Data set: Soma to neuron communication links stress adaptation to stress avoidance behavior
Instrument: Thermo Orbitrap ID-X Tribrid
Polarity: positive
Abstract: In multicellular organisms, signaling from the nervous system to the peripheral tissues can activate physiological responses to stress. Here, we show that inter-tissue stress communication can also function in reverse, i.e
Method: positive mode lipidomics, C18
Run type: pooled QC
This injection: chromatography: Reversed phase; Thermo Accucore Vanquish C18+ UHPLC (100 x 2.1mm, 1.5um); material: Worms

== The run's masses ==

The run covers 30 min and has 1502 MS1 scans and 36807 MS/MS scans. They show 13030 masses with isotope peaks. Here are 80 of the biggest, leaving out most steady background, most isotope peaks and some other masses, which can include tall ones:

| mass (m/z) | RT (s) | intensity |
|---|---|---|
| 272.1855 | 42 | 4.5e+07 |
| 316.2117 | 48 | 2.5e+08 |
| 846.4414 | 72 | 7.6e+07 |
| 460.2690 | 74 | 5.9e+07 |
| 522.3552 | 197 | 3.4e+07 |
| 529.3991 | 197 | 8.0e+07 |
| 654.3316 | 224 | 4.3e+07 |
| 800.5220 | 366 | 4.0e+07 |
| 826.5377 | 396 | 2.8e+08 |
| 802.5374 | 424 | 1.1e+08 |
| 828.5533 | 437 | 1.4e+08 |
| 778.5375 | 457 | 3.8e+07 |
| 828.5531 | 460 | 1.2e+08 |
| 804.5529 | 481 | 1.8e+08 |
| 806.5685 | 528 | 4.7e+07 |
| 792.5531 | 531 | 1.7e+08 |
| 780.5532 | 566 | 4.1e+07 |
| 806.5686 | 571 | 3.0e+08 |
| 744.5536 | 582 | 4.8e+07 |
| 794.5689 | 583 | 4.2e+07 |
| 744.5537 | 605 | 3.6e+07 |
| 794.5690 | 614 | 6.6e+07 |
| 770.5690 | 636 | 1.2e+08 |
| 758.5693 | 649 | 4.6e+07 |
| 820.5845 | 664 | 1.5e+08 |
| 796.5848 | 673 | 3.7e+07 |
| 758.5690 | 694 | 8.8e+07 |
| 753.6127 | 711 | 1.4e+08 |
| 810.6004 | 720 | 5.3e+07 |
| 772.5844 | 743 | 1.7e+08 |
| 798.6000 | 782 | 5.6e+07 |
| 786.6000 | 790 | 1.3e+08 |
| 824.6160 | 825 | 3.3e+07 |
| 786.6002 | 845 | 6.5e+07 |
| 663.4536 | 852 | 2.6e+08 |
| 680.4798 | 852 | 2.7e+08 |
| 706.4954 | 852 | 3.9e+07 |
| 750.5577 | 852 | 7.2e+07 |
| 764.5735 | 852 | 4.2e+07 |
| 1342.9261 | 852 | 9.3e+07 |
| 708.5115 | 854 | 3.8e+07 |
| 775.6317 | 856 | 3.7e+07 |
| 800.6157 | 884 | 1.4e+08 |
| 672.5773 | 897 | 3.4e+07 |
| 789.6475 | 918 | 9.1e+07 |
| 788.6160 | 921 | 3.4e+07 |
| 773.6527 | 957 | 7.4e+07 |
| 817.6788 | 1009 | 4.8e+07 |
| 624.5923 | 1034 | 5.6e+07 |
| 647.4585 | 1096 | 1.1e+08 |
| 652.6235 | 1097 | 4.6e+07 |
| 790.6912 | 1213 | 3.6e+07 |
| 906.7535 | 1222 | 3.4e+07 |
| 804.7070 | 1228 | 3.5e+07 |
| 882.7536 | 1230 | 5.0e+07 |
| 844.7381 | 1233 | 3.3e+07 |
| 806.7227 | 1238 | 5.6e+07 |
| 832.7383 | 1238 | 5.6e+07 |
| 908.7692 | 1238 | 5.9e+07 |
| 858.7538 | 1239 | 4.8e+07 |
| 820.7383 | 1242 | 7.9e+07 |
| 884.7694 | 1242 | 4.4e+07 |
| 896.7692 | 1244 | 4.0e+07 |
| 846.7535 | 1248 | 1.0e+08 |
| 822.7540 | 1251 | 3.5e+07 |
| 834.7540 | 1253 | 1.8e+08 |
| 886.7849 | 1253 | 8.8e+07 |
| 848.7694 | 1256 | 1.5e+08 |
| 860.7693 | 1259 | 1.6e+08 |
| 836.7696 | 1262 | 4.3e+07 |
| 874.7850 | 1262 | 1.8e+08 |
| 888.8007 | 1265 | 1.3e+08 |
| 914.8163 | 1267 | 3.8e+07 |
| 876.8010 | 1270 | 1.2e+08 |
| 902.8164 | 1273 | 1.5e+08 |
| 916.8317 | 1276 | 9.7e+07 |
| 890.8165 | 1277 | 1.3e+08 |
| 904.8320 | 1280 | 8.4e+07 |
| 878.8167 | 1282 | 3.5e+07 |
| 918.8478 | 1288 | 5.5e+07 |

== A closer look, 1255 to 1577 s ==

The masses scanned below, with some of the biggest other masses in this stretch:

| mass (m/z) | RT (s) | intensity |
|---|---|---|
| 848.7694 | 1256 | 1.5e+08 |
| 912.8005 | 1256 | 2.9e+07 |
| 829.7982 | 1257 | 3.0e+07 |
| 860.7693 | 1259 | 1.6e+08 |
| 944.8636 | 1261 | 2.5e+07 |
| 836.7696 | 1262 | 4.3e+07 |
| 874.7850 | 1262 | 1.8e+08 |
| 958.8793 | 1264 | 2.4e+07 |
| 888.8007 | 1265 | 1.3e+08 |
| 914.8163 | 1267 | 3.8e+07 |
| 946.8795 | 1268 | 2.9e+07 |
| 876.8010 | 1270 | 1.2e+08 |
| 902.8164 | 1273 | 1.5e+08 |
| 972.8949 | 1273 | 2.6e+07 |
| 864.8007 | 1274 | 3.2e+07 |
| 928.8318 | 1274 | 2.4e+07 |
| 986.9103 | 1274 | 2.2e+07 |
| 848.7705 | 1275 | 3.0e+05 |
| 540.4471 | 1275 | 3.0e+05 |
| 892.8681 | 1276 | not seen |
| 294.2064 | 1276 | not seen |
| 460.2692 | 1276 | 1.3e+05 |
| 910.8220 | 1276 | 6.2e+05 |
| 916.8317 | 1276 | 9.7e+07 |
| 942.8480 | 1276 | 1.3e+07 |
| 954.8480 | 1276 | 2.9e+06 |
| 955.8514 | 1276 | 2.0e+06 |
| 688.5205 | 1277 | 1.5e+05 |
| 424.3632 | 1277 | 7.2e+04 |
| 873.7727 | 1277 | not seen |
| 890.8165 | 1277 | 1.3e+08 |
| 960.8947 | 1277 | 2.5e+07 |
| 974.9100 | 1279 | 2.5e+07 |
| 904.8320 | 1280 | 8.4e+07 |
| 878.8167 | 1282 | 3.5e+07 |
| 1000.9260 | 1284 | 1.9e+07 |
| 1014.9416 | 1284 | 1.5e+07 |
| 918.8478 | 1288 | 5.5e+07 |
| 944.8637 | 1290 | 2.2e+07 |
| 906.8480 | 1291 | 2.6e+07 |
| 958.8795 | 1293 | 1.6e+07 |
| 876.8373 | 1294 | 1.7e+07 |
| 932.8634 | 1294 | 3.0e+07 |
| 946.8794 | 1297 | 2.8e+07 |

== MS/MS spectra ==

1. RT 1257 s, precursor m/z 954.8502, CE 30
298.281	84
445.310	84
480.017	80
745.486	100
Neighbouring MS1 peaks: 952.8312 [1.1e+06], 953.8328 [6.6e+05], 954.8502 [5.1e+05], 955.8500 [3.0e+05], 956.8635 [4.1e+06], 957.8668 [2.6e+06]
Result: Ion formula probably C61H112NO6+. A better scan would help confirm this. Some main peaks are unassigned, so the spectrum may be mixed.

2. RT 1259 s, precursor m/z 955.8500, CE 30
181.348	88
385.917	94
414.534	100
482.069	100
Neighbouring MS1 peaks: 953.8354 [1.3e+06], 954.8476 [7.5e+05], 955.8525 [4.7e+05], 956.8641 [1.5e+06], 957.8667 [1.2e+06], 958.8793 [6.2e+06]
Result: Ion formula probably C61H112NO6+. What was isolated is the M+1 isotope of that ion.

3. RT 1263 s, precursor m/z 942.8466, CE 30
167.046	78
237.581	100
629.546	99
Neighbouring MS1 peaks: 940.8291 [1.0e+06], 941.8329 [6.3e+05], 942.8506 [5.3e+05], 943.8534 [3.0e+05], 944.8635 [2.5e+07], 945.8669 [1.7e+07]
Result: Composition C60H112NO6+; not identified further. A better scan would help confirm this. Some main peaks are unassigned, so the spectrum may be mixed.

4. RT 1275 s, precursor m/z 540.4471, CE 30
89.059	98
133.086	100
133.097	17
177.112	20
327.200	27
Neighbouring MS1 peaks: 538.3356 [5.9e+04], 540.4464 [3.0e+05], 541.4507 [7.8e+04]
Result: Tentatively CCCCCCCCCCCCCCOCCOCCOCCOCCOCCOCCOCCO or a related isomer (C28H58O8, [M+NH4]+). (p = 0.60) Class: Organooxygen compounds.

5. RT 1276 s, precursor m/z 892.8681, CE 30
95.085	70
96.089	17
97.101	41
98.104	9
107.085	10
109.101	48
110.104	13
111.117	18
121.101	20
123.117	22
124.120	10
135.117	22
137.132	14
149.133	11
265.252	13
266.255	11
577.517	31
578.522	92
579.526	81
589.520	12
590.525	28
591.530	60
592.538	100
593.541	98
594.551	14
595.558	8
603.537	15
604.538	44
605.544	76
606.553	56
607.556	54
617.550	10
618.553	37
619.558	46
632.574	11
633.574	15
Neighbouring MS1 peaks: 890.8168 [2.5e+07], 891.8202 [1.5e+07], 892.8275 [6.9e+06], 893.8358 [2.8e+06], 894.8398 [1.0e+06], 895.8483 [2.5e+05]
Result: Ion formula probably C57H114NO5+. This spectrum alone may not be enough to confirm it.

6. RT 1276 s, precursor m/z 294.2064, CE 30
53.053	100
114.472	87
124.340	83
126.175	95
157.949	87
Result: Ion formula probably C17H28NO3+. A better scan would help confirm this. Some main peaks are unassigned, so the spectrum may be mixed.

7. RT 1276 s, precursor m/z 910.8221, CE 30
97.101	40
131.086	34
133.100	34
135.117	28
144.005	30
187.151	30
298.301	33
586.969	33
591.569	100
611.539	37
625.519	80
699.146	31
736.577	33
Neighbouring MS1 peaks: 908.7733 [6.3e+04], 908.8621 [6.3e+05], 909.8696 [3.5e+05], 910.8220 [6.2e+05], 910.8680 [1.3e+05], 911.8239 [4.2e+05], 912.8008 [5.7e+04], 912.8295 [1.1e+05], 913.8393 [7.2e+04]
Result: Ion formula probably C59H108NO5+. This ion alone may not settle the call. (p = 0.57)

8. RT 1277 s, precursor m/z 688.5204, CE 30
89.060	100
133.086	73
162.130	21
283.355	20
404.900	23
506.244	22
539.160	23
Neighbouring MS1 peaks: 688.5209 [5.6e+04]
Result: Ion formula probably C34H74NO12+. (p = 0.69).
Structure candidates for C34H70O12 [M+NH4]+, most likely first: CCCCCCCCCCCCOCCOCCOCCOCCOCCOCCOCCOCCOCCOCCOCCO: 0.16 | CCCCCCCCCOCCOCCOCCOCCOCCOCCOCCOCCOCCOCCOCCOCCC: 0.03 | CCCCCCCOCCOCCOCCOCCOCCOCCOCCOCCOCCOCCOCCOCCCCC: 0.03 | CCCCCCOCCOCCOCCOCCOCCOCCOCCOCCOCCOCCOCCOCCCCCC: 0.03 | other: 0.75

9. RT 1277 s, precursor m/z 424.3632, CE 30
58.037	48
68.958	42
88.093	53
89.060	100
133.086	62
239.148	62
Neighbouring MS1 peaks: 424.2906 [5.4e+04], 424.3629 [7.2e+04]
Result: Tentatively Laureth-5, CCCCCCCCCCCCOCCOCCOCCOCCOCCO or a related isomer (C22H46O6, [M+NH4]+). (p = 0.66)

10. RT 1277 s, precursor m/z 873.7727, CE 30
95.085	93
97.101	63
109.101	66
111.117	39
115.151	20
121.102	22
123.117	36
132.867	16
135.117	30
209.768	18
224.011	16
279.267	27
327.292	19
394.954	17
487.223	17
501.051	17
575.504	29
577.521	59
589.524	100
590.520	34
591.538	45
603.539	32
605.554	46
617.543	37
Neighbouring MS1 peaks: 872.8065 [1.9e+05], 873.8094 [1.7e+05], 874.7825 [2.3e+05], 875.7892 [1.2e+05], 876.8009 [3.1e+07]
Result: Fragments with one fitting formula: 123.117 C9H15+, 111.117 C8H15+, 109.101 C8H13+, 97.101 C7H13+, 95.085 C7H11+. Formula: undetermined. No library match.

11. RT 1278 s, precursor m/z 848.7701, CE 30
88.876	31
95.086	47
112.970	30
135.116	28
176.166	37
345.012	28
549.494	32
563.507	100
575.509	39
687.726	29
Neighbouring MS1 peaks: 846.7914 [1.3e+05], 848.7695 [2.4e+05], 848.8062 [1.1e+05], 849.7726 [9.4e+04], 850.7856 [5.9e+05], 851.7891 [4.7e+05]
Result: Composition C53H102NO6+; not identified further.

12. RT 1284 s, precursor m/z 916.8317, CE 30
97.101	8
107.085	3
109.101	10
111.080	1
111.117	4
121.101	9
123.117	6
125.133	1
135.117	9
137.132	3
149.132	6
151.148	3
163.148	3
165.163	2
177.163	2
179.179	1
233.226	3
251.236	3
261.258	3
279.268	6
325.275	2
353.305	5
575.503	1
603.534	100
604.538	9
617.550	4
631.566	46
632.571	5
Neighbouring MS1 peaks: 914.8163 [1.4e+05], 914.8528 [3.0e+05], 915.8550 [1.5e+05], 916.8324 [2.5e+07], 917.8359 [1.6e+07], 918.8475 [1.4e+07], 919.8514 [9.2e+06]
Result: Lipid: TG 55:3 (C58H106O6, [M+NH4]+).

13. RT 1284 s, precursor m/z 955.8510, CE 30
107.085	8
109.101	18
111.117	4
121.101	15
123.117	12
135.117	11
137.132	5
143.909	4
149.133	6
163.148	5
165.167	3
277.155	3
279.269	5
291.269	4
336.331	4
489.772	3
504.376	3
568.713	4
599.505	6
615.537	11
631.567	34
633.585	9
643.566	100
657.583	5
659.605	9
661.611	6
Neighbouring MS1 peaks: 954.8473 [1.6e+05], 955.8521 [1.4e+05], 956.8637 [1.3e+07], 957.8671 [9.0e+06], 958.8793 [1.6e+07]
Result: Ion formula probably C61H112NO6+.

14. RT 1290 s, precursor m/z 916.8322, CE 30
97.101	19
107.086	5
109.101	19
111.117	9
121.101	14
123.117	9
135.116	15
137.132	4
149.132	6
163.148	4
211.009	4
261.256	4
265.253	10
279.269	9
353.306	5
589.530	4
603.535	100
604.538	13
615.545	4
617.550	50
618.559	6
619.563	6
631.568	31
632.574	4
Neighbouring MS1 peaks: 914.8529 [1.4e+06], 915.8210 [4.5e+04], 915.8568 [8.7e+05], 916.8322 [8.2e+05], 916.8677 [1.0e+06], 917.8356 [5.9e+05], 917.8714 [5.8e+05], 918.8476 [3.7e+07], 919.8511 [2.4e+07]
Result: Ion formula probably C58H110NO6+.

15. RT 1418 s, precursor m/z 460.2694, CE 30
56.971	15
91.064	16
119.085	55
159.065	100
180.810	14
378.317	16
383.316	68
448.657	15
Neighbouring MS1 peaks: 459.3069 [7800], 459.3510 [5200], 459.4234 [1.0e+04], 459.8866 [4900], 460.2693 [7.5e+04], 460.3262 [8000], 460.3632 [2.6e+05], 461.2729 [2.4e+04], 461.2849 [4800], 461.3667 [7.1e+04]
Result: Fragments with one fitting formula: 159.065 C7H11O4+, 119.085 C9H11+. Formula: undetermined. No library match. The spectrum may be mixed.

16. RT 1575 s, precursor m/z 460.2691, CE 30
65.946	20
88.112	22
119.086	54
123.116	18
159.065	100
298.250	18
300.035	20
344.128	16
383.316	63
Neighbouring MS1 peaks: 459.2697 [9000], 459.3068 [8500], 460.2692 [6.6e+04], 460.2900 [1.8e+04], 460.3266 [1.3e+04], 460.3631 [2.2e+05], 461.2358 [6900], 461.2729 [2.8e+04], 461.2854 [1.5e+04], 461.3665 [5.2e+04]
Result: Fragments with one fitting formula: 159.065 C7H11O4+, 123.116 C9H15+, 119.086 C9H11+, 88.112 C5H14N+. Formula: undetermined. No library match. The spectrum may be mixed.

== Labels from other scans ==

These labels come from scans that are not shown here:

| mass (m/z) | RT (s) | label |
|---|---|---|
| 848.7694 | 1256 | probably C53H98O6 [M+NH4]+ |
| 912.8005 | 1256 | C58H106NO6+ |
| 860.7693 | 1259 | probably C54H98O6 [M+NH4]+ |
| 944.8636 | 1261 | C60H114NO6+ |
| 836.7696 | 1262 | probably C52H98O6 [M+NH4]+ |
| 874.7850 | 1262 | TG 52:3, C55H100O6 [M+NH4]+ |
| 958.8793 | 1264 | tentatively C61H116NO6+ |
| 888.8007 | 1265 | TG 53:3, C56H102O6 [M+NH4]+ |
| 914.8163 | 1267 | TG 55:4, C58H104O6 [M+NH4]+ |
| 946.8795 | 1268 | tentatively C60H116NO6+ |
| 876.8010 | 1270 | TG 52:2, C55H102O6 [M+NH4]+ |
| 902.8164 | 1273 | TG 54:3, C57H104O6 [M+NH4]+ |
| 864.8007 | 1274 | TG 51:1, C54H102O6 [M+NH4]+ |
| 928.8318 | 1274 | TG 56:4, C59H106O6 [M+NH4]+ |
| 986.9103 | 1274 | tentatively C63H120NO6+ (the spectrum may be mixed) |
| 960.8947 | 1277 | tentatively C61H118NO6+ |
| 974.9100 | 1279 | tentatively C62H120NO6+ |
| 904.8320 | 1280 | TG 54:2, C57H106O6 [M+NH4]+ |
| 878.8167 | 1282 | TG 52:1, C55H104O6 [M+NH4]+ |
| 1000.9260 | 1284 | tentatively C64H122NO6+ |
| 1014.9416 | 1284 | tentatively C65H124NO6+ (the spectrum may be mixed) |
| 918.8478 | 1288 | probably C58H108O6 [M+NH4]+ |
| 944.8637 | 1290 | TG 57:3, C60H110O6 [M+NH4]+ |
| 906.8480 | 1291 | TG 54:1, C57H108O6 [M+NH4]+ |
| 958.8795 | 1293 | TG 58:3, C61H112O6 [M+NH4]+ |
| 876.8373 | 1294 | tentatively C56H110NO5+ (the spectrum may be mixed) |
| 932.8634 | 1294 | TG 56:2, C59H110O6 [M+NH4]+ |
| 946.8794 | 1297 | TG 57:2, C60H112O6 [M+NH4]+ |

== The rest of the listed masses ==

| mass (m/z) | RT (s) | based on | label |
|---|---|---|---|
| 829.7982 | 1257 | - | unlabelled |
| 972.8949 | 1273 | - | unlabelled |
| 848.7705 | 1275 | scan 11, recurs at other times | probably C53H102NO6+ (perhaps background, or a peak's tail) |
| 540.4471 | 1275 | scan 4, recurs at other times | tentatively CCCCCCCCCCCCCCOCCOCCOCCOCCOCCOCCOCCO or an isomer, C28H58O8 [M+NH4]+, usually a lab contaminant (perhaps background, or a peak's tail) |
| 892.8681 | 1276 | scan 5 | tentatively C57H114NO5+ (not in the survey scan, so doubtful) |
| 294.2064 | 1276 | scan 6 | tentatively C17H28NO3+ (the spectrum may be mixed) (not in the survey scan, so doubtful) |
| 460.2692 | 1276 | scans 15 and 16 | unlabelled |
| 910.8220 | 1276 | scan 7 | tentatively C59H108NO5+ |
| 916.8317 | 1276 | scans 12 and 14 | TG 55:3, C58H106O6 [M+NH4]+ |
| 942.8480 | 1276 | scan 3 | probably C60H112NO6+ (the spectrum may be mixed) |
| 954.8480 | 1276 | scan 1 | tentatively C61H112NO6+ (the spectrum may be mixed) |
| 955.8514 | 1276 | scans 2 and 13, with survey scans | probably an isotope peak of 954.8480 |
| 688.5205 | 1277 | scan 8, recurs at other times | tentatively C34H74NO12+ (perhaps background, or a peak's tail) |
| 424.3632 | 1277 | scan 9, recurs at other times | tentatively Laureth-5 or an isomer, C22H46O6 [M+NH4]+, usually a lab contaminant (perhaps background, or a peak's tail) |
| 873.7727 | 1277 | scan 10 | unlabelled |
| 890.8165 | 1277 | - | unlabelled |